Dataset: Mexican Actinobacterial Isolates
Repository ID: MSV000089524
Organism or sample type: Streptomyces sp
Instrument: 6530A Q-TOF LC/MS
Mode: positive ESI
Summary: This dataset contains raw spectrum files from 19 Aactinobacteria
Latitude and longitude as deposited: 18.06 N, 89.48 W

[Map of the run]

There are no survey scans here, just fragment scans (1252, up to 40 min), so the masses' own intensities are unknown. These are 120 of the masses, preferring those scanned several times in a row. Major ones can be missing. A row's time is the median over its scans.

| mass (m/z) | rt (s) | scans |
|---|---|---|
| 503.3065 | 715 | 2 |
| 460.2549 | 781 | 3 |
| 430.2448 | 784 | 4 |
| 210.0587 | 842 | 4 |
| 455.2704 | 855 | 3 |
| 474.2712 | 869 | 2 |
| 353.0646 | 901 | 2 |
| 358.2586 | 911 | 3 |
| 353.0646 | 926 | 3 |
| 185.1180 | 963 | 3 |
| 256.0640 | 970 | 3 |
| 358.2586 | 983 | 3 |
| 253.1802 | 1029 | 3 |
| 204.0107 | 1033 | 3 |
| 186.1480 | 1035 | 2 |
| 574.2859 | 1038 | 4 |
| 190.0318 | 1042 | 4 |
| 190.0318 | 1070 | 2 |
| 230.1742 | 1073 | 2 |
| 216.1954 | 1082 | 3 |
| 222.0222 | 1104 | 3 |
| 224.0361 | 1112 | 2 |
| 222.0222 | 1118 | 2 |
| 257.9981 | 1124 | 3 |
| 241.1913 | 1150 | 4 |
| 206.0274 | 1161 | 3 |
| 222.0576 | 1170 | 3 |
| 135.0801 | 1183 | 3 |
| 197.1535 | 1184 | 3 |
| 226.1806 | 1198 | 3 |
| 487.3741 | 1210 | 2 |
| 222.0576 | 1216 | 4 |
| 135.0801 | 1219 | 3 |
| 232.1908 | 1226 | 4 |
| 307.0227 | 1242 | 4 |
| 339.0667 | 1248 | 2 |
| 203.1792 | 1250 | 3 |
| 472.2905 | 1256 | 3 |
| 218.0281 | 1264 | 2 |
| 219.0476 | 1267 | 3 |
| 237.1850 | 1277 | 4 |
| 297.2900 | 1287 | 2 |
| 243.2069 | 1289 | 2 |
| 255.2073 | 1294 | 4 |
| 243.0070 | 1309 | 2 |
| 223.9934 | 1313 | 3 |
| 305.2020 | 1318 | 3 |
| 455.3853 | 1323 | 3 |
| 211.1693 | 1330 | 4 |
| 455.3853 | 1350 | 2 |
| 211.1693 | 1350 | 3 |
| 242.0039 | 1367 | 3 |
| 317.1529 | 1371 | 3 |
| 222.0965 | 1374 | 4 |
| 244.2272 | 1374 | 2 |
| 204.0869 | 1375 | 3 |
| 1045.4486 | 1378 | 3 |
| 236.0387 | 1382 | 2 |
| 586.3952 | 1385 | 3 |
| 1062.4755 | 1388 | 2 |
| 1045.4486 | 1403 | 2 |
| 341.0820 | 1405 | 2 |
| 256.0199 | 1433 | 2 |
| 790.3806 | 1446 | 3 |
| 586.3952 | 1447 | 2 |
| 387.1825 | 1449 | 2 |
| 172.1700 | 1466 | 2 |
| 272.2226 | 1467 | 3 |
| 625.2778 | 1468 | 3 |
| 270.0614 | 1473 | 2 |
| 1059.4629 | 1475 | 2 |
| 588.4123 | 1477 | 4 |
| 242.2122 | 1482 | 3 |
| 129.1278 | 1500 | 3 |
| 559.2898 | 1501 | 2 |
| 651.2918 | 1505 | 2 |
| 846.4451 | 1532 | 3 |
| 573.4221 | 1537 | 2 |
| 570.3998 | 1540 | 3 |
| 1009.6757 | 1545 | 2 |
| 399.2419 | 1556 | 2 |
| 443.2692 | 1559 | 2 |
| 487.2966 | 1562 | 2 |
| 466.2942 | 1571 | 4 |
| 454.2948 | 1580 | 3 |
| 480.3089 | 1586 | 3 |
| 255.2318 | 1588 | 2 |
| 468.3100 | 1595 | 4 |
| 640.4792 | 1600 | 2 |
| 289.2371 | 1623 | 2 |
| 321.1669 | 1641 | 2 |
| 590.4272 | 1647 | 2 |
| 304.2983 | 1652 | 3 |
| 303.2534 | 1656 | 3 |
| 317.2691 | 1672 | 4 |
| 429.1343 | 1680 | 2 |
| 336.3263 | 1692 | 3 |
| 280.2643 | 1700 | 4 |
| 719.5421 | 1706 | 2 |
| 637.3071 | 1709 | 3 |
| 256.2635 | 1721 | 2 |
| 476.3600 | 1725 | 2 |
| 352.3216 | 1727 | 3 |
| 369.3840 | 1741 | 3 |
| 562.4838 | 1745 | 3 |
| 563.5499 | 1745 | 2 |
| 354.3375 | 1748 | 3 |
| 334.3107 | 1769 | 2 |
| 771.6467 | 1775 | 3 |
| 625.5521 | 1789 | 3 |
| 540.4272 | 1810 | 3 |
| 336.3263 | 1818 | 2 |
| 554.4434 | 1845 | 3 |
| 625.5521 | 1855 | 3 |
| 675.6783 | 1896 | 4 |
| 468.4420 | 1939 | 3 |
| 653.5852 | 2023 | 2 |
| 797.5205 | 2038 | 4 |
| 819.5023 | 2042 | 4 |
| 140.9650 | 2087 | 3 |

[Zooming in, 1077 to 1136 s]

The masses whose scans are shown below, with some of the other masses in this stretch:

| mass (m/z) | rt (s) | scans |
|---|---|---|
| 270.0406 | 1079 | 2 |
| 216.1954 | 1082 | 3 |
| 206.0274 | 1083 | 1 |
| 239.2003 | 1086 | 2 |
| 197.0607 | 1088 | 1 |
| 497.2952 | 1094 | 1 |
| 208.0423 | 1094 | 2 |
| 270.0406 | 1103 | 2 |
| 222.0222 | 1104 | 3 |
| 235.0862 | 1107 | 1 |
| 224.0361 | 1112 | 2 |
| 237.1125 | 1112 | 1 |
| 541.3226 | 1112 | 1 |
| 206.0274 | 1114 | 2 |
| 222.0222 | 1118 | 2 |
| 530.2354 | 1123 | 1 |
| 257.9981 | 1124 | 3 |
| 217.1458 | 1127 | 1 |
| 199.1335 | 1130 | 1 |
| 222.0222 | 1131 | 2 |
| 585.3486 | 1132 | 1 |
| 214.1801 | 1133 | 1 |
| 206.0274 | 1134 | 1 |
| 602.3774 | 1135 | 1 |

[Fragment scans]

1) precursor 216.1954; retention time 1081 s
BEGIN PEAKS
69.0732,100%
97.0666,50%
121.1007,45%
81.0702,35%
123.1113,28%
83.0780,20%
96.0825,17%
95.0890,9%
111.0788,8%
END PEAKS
Ion C12H26NO2+, likely [M+H]+ of C12H25NO2; structure open. Some main peaks are unassigned, so the spectrum may be mixed.

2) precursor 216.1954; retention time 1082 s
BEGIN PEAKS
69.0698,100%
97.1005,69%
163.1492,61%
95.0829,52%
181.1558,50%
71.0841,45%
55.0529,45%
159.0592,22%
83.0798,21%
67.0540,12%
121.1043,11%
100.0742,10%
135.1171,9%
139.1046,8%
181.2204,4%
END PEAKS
Ion C12H26NO2+, likely [M+H]+ of C12H25NO2; structure open.
Chance of each structure:
gamma-Dodecalactone, CCCCCCCCC1CCC(=O)O1 as [M+NH4]+: 0.13
12-Aminododecanoic acid, NCCCCCCCCCCCC(=O)O as [M+H]+: 0.04
not listed: 0.83
Peak formulas, by exact mass:
55.0529 C4H7+
67.0540 C5H7+
69.0698 C5H9+
71.0841 C5H11+
97.1005 C7H13+
100.0742 C5H10NO+
135.1171 C10H15+
163.1492 C12H19+

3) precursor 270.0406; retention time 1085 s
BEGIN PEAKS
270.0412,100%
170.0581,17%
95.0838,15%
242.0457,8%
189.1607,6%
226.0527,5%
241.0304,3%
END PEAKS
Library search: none. Ranked ion formulas (unconfirmed): C11H12NO5S+ 0.20. Precursor loses CO to 242.0457.

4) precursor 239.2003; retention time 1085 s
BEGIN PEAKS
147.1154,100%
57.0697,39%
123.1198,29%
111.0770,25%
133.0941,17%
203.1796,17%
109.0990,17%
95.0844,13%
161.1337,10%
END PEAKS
Best ion formula, uncertain: C15H27O2+. Some main peaks are unassigned, so the spectrum may be mixed.

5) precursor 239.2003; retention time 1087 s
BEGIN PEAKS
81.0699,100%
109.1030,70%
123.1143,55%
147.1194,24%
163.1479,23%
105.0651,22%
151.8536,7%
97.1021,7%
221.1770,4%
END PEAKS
Best ion formula, uncertain: C15H27O2+. Some main peaks are unassigned, so the spectrum may be mixed.

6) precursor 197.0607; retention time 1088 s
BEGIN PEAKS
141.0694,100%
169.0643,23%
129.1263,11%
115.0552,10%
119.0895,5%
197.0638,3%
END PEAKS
Ion C13H9O2+, likely [M+H]+ of C13H8O2; structure open.
Chance of each structure for C13H8O2 [M+H]+:
Xanthone, O=c1c2ccccc2oc2ccccc12: 0.43
not listed: 0.57
Peak formulas, by exact mass:
115.0552 C9H7+
141.0694 C11H9+
169.0643 C12H9O+

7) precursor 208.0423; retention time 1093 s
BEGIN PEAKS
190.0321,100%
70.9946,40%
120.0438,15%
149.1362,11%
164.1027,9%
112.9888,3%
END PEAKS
Ion C10H10NO2S+, likely [M+H]+ of C10H9NO2S; structure open. Class: Azoles.
Chance of each structure for C10H9NO2S [M+H]+:
Aeruginol, OCc1csc(-c2ccccc2O)n1: 0.29
4-[4-(hydroxymethyl)-1,3-thiazol-2-yl]phenol, OCc1csc(-c2ccc(O)cc2)n1: 0.07
not listed: 0.64
Peak formulas, by exact mass:
70.9946 C3H3S+
120.0438 C7H6NO+
190.0321 C10H8NOS+

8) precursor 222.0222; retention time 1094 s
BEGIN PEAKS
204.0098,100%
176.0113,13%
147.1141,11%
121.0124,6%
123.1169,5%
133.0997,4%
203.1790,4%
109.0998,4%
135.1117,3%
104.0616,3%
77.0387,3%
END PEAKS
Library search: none. Ranked ion formulas (unconfirmed): C10H8NO3S+ 0.19. Precursor loses H2O to 204.0098.

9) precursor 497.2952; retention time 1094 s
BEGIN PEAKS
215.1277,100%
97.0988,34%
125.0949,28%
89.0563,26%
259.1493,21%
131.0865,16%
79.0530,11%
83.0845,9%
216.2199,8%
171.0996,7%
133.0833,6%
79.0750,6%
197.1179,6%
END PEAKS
Ion formula C23H45O11+; adduct and structure open.
Peak formulas, by exact mass:
79.0530 C6H7+
83.0845 C6H11+
125.0949 C8H13O+
131.0865 C10H11+
171.0996 C9H15O3+
197.1179 C11H17O3+
215.1277 C11H19O4+
259.1493 C20H19+

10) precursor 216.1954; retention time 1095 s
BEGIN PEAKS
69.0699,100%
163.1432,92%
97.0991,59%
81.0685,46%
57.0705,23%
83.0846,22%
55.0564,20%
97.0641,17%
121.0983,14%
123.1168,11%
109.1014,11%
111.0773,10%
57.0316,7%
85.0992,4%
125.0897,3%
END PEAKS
Ion formula C12H26NO2+; adduct and structure open.
Peak formulas, by exact mass:
57.0316 C3H5O+
57.0705 C4H9+
69.0699 C5H9+
81.0685 C6H9+
83.0846 C6H11+
85.0992 C6H13+
97.0641 C6H9O+
109.1014 C8H13+
123.1168 C9H15+

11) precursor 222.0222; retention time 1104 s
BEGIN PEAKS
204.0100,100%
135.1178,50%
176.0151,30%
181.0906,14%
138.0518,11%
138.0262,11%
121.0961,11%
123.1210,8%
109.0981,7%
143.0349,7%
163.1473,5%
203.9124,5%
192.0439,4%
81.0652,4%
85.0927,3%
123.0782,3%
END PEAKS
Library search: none. Formula: undetermined. Precursor loses H2O to 204.0100, CH2O2 to 176.0151.

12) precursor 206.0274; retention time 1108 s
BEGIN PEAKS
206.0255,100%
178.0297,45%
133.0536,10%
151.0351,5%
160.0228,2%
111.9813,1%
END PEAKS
Ion formula C10H8NO2S+; adduct and structure open.
Peak formulas, by exact mass:
178.0297 C9H8NOS+
206.0255 C10H8NO2S+ (precursor)

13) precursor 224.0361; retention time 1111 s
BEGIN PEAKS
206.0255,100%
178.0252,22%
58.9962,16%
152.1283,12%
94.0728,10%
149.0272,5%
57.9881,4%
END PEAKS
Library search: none. Ranked ion formulas (unconfirmed): C8H9F3NOS+ 0.82; C10H10NO3S+ 0.15. If right, neutral C8H8F3NOS, [M+H]+. Under C8H9F3NOS+: fragment formulas: 206.0255 C8H7F3NS+, 58.9962 C2H3S+. Precursor loses H2O to 206.0255.

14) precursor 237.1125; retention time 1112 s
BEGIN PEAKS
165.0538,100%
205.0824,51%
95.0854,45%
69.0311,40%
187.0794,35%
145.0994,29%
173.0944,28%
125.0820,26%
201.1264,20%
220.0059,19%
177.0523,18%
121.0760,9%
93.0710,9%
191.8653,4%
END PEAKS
Best ion formula, uncertain: C13H17O4+. A better scan would help confirm this.
Peak formulas, by exact mass:
93.0710 C7H9+
95.0854 C7H11+
145.0994 C11H13+
165.0538 C9H9O3+
173.0944 C12H13O+
177.0523 C10H9O3+

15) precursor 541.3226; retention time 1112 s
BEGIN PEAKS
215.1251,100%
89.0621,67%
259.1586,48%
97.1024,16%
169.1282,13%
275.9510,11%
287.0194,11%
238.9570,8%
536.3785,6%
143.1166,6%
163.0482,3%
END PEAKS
Ion formula C25H49O12+; adduct and structure open. A better scan would help confirm this. Some main peaks are unassigned, so the spectrum may be mixed.

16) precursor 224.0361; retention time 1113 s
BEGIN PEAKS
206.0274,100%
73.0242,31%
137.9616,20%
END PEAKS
Best ion formula, uncertain: C10H10NO3S+. Another ion of the same compound would help confirm this.
Peak formulas, by exact mass:
206.0274 C10H8NO2S+

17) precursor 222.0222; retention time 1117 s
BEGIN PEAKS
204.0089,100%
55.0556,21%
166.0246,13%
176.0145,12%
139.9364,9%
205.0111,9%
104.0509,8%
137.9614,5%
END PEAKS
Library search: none. Ranked ion formulas (unconfirmed): C10H8NO3S+ 0.81. If right, neutral C10H7NO3S, [M+H]+. Under C10H8NO3S+: assigned product ions: 204.0089 C10H6NO2S+, 176.0145 C9H6NOS+, 104.0509 C7H6N+. Precursor loses CH2O2 to 176.0145.

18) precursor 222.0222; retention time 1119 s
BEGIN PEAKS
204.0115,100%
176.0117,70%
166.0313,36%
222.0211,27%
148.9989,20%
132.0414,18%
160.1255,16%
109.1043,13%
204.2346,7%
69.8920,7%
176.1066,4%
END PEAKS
Best ion formula, uncertain: C10H8NO3S+. A better scan would help confirm this.

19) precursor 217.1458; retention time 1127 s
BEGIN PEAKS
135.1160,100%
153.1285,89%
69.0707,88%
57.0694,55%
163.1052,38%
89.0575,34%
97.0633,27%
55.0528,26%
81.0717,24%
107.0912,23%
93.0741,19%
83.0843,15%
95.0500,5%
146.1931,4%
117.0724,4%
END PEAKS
Ion C11H21O4+, likely [M+H]+ of C11H20O4; structure open.
Chance of each structure for C11H20O4 [M+H]+:
Undecanedioic acid, O=C(O)CCCCCCCCCC(=O)O: 0.43
not listed: 0.57
Peak formulas, by exact mass:
55.0528 C4H7+
57.0694 C4H9+
69.0707 C5H9+
83.0843 C6H11+
95.0500 C6H7O+
97.0633 C6H9O+
135.1160 C10H15+
153.1285 C10H17O+

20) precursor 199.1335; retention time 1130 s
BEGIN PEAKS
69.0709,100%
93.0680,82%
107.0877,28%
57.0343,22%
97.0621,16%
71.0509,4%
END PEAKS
Ion formula C11H19O3+; adduct and structure open.
Peak formulas, by exact mass:
57.0343 C3H5O+
69.0709 C5H9+
93.0680 C7H9+

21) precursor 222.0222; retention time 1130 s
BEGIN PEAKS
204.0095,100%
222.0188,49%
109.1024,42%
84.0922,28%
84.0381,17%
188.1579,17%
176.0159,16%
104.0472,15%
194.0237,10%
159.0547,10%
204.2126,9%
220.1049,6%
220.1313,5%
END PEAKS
Ion C10H8NO3S+, likely [M+H]+ of C10H7NO3S; structure open.

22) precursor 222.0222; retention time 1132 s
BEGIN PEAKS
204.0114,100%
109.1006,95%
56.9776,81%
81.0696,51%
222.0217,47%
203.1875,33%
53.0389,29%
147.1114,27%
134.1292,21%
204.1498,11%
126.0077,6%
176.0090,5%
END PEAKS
Best ion formula, uncertain: C10H8NO3S+. A better scan would help confirm this.

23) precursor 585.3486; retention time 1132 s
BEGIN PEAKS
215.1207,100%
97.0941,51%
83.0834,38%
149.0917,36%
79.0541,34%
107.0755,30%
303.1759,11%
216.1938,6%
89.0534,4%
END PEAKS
Ion formula C27H53O13+; adduct and structure open. A better scan would help confirm this. Some main peaks are unassigned, so the spectrum may be mixed.

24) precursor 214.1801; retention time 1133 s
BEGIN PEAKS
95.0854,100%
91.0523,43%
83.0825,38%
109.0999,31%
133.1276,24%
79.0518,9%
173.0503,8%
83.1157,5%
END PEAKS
Best ion formula, uncertain: C12H24NO2+.
Chance of each structure for C12H20O2 [M+NH4]+:
Dodec-2-en-1,5-olide, CCCCCCCC1CC=CC(=O)O1: 0.20
not listed: 0.80
Peak formulas, by exact mass:
91.0523 C7H7+
95.0854 C7H11+
109.0999 C8H13+

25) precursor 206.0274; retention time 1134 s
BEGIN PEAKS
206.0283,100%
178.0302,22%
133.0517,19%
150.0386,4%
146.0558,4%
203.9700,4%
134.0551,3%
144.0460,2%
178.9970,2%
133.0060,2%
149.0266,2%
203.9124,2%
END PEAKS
Ion formula C10H8NO2S+; adduct and structure open.
Peak formulas, by exact mass:
144.0460 C9H6NO+
150.0386 C8H8NS+
178.0302 C9H8NOS+
206.0283 C10H8NO2S+ (precursor)

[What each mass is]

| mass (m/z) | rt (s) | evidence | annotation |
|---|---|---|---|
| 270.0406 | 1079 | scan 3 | unknown |
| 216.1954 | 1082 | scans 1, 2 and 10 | probably C12H25NO2 [M+H]+ (the spectrum may be mixed) |
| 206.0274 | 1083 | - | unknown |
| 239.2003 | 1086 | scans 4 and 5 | tentatively C15H27O2+ (the spectrum may be mixed) |
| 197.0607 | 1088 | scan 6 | probably C13H8O2 [M+H]+ |
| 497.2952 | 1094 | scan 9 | C23H45O11+, in a PEG-type series, so probably a contaminant |
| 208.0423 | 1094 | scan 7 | probably C10H9NO2S [M+H]+ |
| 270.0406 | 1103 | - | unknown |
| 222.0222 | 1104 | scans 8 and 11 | unknown |
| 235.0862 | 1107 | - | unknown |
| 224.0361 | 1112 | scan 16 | tentatively C10H10NO3S+ |
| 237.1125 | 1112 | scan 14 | tentatively C13H17O4+ |
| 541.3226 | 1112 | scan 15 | probably C25H49O12+ (the spectrum may be mixed), in a PEG-type series, so probably a contaminant |
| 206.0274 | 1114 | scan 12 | C10H8NO2S+ |
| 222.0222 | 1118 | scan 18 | tentatively C10H8NO3S+ |
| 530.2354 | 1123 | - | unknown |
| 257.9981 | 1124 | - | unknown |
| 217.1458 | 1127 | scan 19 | probably C11H20O4 [M+H]+ |
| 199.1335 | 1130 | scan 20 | C11H19O3+ |
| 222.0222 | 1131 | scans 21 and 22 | probably C10H7NO3S [M+H]+ |
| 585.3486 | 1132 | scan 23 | probably C27H53O13+ (the spectrum may be mixed), in a PEG-type series, so probably a contaminant |
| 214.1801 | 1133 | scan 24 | tentatively C12H24NO2+ |
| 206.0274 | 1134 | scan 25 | C10H8NO2S+ |
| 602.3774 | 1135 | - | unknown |